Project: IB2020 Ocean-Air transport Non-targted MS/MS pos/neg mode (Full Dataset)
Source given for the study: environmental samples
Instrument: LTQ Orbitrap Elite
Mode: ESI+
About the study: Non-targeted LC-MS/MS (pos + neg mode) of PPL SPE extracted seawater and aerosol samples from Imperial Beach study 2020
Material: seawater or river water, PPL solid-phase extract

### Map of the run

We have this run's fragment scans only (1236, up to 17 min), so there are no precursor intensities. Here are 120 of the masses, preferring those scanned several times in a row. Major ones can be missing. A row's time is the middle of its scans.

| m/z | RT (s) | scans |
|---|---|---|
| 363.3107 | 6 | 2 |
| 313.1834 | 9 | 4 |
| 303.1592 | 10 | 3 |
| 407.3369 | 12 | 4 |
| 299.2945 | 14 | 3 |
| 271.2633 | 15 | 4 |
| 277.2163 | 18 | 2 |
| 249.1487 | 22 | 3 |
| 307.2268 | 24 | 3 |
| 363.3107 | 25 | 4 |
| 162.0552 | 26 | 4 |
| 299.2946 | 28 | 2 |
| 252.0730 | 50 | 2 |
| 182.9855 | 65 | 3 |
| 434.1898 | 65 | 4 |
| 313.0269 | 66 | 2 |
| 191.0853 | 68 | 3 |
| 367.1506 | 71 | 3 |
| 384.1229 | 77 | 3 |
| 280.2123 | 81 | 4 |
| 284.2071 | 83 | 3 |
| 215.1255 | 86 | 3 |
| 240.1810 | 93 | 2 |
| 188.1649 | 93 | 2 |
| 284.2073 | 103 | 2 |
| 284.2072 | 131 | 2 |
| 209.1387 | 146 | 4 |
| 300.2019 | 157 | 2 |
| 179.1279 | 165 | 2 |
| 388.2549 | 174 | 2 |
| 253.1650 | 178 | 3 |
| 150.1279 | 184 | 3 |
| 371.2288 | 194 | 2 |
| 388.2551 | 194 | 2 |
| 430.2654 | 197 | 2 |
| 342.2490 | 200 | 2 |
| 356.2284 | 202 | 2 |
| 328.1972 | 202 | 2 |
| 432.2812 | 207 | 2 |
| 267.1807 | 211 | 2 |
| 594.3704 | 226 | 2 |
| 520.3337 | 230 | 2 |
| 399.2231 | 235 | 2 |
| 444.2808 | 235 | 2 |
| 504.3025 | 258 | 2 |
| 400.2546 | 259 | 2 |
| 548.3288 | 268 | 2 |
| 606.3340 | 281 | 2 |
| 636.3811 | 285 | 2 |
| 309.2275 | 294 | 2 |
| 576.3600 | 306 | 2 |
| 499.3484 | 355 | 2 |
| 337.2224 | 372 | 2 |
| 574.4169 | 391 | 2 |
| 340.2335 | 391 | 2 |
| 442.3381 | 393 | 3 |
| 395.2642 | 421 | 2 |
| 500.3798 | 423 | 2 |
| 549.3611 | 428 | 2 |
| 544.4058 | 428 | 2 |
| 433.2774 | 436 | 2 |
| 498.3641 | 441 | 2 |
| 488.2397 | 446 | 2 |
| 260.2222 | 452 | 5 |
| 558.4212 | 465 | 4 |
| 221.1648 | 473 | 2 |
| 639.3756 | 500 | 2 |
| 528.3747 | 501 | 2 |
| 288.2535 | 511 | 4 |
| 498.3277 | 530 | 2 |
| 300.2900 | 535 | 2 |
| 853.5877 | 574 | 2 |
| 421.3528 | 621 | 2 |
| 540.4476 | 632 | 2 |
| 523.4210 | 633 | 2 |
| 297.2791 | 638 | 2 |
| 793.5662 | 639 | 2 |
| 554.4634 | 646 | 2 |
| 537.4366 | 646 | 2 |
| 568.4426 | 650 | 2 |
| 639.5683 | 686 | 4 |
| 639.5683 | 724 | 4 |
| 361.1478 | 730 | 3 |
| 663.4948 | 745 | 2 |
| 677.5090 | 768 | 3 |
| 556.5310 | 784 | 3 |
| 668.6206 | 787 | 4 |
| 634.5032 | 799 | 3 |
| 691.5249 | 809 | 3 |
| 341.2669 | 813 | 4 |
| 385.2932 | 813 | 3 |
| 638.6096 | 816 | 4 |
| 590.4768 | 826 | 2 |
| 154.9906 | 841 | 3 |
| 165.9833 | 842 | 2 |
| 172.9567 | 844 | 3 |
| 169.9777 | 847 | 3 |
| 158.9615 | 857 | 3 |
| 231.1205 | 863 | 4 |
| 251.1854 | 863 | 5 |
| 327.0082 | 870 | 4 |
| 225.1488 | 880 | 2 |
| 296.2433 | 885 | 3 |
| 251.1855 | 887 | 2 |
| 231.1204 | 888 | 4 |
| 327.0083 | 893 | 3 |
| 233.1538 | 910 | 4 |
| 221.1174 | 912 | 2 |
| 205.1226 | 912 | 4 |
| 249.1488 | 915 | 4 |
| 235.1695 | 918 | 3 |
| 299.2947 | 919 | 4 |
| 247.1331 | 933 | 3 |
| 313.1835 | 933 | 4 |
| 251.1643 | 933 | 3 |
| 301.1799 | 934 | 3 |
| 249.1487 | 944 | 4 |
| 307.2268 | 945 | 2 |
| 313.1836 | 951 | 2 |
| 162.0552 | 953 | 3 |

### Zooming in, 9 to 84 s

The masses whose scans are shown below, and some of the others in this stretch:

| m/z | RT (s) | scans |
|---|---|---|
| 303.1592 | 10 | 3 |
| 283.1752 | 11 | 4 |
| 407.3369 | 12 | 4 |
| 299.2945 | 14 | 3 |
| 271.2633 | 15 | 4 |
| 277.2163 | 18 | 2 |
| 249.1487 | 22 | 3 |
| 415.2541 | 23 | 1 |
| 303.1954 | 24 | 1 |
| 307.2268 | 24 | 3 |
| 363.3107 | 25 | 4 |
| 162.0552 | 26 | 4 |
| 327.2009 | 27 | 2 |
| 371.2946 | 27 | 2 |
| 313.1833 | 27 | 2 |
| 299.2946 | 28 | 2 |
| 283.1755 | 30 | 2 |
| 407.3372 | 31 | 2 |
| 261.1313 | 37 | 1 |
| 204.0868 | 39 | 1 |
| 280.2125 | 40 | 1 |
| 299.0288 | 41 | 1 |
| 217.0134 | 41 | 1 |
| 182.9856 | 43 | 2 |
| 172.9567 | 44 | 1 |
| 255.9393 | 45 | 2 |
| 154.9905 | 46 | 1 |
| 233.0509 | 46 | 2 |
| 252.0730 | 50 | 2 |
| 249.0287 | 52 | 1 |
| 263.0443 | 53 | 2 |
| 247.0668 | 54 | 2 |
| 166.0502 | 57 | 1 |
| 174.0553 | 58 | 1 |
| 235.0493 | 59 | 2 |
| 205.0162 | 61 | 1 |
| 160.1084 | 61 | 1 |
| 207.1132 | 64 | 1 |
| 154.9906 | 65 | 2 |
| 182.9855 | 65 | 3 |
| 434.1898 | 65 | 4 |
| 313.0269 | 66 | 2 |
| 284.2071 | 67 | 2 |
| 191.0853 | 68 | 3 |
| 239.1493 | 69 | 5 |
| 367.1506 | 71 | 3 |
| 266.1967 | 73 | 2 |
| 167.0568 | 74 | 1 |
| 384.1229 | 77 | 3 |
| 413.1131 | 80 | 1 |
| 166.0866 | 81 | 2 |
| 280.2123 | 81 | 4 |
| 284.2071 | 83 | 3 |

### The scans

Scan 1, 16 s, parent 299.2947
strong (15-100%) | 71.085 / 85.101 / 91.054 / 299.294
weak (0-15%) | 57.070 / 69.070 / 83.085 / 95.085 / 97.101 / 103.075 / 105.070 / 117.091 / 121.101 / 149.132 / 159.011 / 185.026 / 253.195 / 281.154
C19H39O2+; most likely C19H38O2 as [M+H]+. No structure assigned. (p = 0.99).
Annotated peaks: 57.070: C4H9+; 69.070: C5H9+; 71.085: C5H11+; 83.085: C6H11+; 85.101: C6H13+; 95.085: C7H11+; 97.101: C7H13+; 103.075: C5H11O2+; 117.091: C6H13O2+; 121.101: C9H13+; 149.132: C11H17+; 299.294: C19H39O2+ (precursor)
Candidates for C19H38O2 [M+H]+, with the chance of each: 20% Methyl stearate, CCCCCCCCCCCCCCCCCC(=O)OC; 80% none of these

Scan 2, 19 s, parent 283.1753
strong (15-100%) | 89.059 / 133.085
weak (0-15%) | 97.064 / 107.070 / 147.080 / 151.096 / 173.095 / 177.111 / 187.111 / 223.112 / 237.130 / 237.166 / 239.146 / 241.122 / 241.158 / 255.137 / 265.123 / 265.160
Ranked ion formulas (unconfirmed): C12H27O7+ 0.81. The first would be C12H26O7 as [M+H]+. Under C12H27O7+: fragments: 177.111 C8H17O4+, 151.096 C6H15O4+, 147.080 C10H11O+, 133.085 C6H13O3+, 107.070 C4H11O3+, 97.064 C6H9O+, 89.059 C4H9O2+. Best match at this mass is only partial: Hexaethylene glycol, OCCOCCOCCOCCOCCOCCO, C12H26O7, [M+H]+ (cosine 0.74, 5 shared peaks).

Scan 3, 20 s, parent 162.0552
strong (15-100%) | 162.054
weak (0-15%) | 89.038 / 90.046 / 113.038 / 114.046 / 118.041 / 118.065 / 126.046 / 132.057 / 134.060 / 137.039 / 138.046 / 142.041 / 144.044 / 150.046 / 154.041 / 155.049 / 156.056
Ion formula C9H8NO2+; adduct and structure open.

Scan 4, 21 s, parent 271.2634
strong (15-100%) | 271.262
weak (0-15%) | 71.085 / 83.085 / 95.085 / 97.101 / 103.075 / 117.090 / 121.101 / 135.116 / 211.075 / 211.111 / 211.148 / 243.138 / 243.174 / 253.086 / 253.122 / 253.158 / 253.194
Ion formula C17H35O2+; adduct and structure open. A better scan would help confirm this.

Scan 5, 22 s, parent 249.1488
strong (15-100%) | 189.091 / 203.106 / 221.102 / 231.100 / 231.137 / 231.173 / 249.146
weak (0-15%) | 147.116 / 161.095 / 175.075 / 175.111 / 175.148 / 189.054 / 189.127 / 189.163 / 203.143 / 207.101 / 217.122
Mass differences fit H2O to 231.137, CH4O to 217.122, C2H6O to 203.106, C2H4O2 to 189.127. Low-mass fragments fit 147.116 C11H15+.

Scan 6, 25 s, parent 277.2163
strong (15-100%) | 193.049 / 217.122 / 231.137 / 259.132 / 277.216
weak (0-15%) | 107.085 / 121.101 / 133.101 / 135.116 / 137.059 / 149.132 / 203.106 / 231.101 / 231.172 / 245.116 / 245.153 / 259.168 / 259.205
Ion formula C18H29O2+; adduct and structure open.

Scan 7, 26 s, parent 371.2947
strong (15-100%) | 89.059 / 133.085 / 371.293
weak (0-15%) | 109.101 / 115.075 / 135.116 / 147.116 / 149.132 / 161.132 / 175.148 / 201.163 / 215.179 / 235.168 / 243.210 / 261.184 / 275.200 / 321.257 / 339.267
Likely Methyl Deoxycholate, COC(=O)CCC(C)C1CCC2C3CCC4CC(O)CCC4(C)C3CC(O)C12C or a close isomer (C25H42O4, [M+H-2H2O]+). (p = 0.74). Likely class: Steroids and steroid derivatives.
Annotated peaks: 109.101: C8H13+; 115.075: C6H11O2+; 135.116: C10H15+; 147.116: C11H15+; 149.132: C11H17+; 161.132: C12H17+; 175.148: C13H19+; 201.163: C15H21+; 215.179: C16H23+; 235.168: C15H23O2+; 243.210: C18H27+; 261.184: C17H25O2+; 275.200: C18H27O2+ (loss of C7H12); 321.257: C24H33+; 339.267: C24H35O+ (loss of CH4O); 371.293: C25H39O2+ (precursor)
Candidates for C25H42O4 [M+H-2H2O]+, with the chance of each: 12% Methyl Deoxycholate, COC(=O)CCC(C)C1CCC2C3CCC4CC(O)CCC4(C)C3CC(O)C12C; 4% COC(=O)CCC(C)C1CCC2C3C(O)CC4CC(O)CCC4(C)C3CCC12C; 84% none of these

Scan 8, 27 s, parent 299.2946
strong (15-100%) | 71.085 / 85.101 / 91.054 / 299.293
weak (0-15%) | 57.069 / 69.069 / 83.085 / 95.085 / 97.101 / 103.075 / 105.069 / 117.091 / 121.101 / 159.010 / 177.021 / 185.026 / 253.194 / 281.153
C19H39O2+; most likely C19H38O2 as [M+H]+. No structure assigned. (p = 0.99).
Annotated peaks: 57.069: C4H9+; 69.069: C5H9+; 71.085: C5H11+; 83.085: C6H11+; 85.101: C6H13+; 95.085: C7H11+; 97.101: C7H13+; 103.075: C5H11O2+; 117.091: C6H13O2+; 121.101: C9H13+; 299.293: C19H39O2+ (precursor)
Candidates for C19H38O2 [M+H]+, with the chance of each: 20% Methyl stearate, CCCCCCCCCCCCCCCCCC(=O)OC; 80% none of these

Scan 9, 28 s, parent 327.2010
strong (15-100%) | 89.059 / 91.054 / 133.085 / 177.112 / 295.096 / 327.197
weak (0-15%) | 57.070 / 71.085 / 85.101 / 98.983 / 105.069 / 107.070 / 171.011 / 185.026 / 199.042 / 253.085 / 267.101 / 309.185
Likely heptaethylene glycol, OCCOCCOCCOCCOCCOCCOCCO or a close isomer (C14H30O8, [M+H]+). (p = 0.83).
Annotated peaks: 57.070: C4H9+; 71.085: C5H11+; 85.101: C6H13+; 89.059: C4H9O2+; 91.054: C7H7+; 105.069: C8H9+; 107.070: C4H11O3+; 133.085: C6H13O3+; 177.112: C8H17O4+; 327.197: C14H31O8+ (precursor)
Candidates for C14H30O8 [M+H]+, with the chance of each: 44% heptaethylene glycol, OCCOCCOCCOCCOCCOCCOCCO; 56% none of these

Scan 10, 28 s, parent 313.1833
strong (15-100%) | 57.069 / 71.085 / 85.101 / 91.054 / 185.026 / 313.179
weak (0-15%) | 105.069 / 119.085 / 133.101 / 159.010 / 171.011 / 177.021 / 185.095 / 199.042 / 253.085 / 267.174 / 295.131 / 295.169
Low-mass fragments fit 133.101 C10H13+, 119.085 C9H11+, 105.069 C8H9+, 91.054 C7H7+, 85.101 C6H13+, 71.085 C5H11+, 57.069 C4H9+. Possible markers: 91.054 (benzyl or tropylium). Ranked ion formulas (unconfirmed): C17H29O3S+ 0.28.

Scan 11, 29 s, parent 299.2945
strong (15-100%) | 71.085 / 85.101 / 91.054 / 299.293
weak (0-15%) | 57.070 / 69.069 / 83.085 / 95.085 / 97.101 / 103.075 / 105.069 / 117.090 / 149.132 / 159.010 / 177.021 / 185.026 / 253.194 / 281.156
C19H39O2+; most likely C19H38O2 as [M+H]+. No structure assigned. (p = 0.99).
Annotated peaks: 57.070: C4H9+; 69.069: C5H9+; 71.085: C5H11+; 83.085: C6H11+; 85.101: C6H13+; 95.085: C7H11+; 97.101: C7H13+; 103.075: C5H11O2+; 117.090: C6H13O2+; 149.132: C11H17+; 299.293: C19H39O2+ (precursor)
Candidates for C19H38O2 [M+H]+, with the chance of each: 20% Methyl stearate, CCCCCCCCCCCCCCCCCC(=O)OC; 80% none of these

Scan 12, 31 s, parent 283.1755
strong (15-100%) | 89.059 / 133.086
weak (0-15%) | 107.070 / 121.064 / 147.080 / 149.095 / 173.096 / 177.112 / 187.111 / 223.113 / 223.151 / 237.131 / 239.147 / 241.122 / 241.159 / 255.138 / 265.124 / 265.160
Ranked ion formulas (unconfirmed): C12H27O7+ 0.60. The first would be C12H26O7 as [M+H]+. Under C12H27O7+: fragments: 177.112 C8H17O4+, 147.080 C10H11O+, 133.086 C6H13O3+, 107.070 C4H11O3+, 89.059 C4H9O2+. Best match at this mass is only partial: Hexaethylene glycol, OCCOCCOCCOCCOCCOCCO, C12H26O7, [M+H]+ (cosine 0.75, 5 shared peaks).

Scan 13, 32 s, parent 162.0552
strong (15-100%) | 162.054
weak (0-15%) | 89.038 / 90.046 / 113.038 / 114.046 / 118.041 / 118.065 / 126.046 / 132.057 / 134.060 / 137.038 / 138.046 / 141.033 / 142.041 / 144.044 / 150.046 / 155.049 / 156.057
Ion formula C9H8NO2+; adduct and structure open.

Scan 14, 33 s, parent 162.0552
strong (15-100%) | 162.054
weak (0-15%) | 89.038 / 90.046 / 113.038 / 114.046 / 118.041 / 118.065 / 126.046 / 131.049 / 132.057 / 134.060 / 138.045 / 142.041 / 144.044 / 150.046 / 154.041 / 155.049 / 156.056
Ion formula C9H8NO2+; adduct and structure open.

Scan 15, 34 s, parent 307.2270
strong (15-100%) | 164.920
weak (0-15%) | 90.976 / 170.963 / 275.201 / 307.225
Ion formula C19H31O3+; adduct and structure open. A better scan would help confirm this.

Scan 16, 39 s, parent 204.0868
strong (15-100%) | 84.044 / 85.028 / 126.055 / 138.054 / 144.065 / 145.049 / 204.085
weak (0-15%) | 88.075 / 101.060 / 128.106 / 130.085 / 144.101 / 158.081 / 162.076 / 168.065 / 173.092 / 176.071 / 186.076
[M+H-H2O]+ of C8H15NO6; a weak lead is N-acetylglucosamine, CC(=O)NC1C(O)OC(CO)C(O)C1O or something close to it. (p = 0.63). Likely class: Organooxygen compounds.
Annotated peaks: 84.044: C4H6NO+; 85.028: C4H5O2+; 88.075: C4H10NO+; 101.060: C5H9O2+; 126.055: C6H8NO2+ (loss of C2H6O3); 130.085: C6H12NO2+ (loss of C2H2O3); 138.054: C7H8NO2+; 144.065: C6H10NO3+ (loss of C2H4O2); 145.049: C6H9O4+ (loss of C2H5NO); 158.081: C7H12NO3+ (loss of CH2O2); 162.076: C6H12NO4+ (loss of C2H2O); 168.065: C8H10NO3+ (loss of 2 H2O); 186.076: C8H12NO4+ (loss of H2O); 204.085: C8H14NO5+ (precursor)

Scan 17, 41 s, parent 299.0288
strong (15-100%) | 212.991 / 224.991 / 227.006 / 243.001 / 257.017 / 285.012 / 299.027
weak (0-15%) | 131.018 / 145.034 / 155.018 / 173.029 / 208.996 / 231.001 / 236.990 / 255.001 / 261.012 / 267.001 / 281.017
Mass differences fit H2O to 281.017, CH4O to 267.001, C2H2O to 257.017. Ranked ion formulas (unconfirmed): C7H12N2O9P+ 0.16.

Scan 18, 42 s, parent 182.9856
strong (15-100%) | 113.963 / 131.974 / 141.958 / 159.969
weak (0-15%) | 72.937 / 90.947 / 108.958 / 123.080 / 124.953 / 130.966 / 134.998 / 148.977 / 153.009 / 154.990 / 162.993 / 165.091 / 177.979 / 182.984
Reads as inorganic or metal-containing ion. (p = 0.80)

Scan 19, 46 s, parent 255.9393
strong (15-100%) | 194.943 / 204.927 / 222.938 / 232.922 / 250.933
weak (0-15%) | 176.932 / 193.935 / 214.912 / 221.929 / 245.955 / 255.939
Reads as inorganic or metal-containing ion. (p = 0.80)

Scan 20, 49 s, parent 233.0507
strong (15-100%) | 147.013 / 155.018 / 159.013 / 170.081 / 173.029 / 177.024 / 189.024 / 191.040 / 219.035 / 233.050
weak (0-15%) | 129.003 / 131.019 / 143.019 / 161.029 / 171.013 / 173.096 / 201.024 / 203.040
Mass differences fit CH2O to 203.040, CH4O to 201.024, C2H2O to 191.040, C2H4O2 to 173.029.

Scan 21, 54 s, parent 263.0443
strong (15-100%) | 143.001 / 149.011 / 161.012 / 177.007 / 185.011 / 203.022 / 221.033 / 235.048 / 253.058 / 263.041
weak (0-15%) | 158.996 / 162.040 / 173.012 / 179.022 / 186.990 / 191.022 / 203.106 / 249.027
Reads as metal adduct ion. (p = 0.67)

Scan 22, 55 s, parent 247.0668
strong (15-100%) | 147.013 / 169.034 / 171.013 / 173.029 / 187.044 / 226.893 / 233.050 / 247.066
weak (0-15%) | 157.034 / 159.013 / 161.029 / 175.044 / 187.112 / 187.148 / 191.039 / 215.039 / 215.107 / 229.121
Mass differences fit CH4O to 215.039, C2H4O2 to 187.044.

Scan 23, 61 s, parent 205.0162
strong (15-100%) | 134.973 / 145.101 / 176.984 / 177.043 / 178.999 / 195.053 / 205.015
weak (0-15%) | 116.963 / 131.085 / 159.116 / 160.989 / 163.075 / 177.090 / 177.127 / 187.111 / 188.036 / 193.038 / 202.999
Reads as iron adduct ion (FeC6H13O4+). (p = 0.93)

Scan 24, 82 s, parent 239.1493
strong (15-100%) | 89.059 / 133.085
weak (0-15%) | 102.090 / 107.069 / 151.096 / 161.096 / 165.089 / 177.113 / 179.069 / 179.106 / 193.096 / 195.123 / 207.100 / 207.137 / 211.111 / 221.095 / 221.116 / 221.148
Ranked ion formulas (unconfirmed): C10H23O6+ 0.68. The first would be C10H22O6 as [M+H]+. Under C10H23O6+: assigned ions: 195.123 C8H19O5+, 151.096 C6H15O4+, 133.085 C6H13O3+, 107.069 C4H11O3+, 89.059 C4H9O2+. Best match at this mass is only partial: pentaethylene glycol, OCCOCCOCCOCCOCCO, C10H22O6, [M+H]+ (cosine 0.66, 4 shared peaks).

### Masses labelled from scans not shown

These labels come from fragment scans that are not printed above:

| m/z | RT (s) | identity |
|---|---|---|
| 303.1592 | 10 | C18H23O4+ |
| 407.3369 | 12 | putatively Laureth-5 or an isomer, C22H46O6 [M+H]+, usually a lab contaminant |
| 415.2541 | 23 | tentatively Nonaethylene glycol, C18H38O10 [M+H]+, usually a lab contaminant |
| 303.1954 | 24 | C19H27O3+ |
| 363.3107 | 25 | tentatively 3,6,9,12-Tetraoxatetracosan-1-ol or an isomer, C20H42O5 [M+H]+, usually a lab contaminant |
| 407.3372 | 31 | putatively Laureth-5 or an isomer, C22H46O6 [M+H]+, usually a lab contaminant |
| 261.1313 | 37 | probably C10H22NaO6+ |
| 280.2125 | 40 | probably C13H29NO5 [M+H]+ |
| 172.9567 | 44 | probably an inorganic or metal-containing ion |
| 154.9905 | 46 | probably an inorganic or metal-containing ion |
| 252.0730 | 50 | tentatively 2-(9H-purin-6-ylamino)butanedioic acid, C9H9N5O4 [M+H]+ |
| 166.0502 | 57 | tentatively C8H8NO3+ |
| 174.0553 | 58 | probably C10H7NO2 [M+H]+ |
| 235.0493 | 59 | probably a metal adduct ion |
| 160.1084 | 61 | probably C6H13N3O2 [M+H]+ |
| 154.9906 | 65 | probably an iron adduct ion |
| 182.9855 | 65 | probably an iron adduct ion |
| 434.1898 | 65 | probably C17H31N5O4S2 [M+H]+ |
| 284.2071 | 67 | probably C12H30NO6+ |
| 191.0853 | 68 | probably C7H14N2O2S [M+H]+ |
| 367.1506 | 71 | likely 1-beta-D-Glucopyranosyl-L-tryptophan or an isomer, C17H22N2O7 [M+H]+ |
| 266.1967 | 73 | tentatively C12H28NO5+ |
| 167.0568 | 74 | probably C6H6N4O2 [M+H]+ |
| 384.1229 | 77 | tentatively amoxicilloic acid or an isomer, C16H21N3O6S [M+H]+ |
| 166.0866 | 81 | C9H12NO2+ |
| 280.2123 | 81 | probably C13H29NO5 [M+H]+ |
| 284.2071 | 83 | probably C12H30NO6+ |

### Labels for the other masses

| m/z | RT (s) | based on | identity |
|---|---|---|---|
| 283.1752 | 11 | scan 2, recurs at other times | no label (perhaps background, or a peak's tail) |
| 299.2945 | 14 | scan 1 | probably C19H38O2 [M+H]+ |
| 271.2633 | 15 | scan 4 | probably C17H35O2+ |
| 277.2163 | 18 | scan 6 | probably C18H29O2+ |
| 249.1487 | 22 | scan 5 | no label |
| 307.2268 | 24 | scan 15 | probably C19H31O3+ |
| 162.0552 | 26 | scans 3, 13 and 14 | probably C9H8NO2+ |
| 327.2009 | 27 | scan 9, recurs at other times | likely heptaethylene glycol or an isomer, C14H30O8 [M+H]+, usually a lab contaminant (perhaps background, or a peak's tail) |
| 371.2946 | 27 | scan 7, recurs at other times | likely Methyl Deoxycholate or an isomer, C25H42O4 [M+H-2H2O]+ (perhaps background, or a peak's tail) |
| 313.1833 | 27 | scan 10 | no label |
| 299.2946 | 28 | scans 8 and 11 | probably C19H38O2 [M+H]+ |
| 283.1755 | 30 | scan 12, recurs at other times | no label (perhaps background, or a peak's tail) |
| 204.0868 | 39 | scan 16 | tentatively N-acetylglucosamine or an isomer, C8H15NO6 [M+H-H2O]+ |
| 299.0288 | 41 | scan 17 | no label |
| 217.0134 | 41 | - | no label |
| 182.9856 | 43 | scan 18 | probably an inorganic or metal-containing ion |
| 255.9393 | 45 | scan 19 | probably an inorganic or metal-containing ion |
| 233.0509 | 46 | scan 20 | no label |
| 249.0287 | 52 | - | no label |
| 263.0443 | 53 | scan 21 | probably a metal adduct ion |
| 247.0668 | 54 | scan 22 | no label |
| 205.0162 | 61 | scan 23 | probably an iron adduct ion |
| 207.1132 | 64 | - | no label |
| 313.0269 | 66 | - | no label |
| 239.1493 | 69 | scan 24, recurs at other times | no label (perhaps background, or a peak's tail) |
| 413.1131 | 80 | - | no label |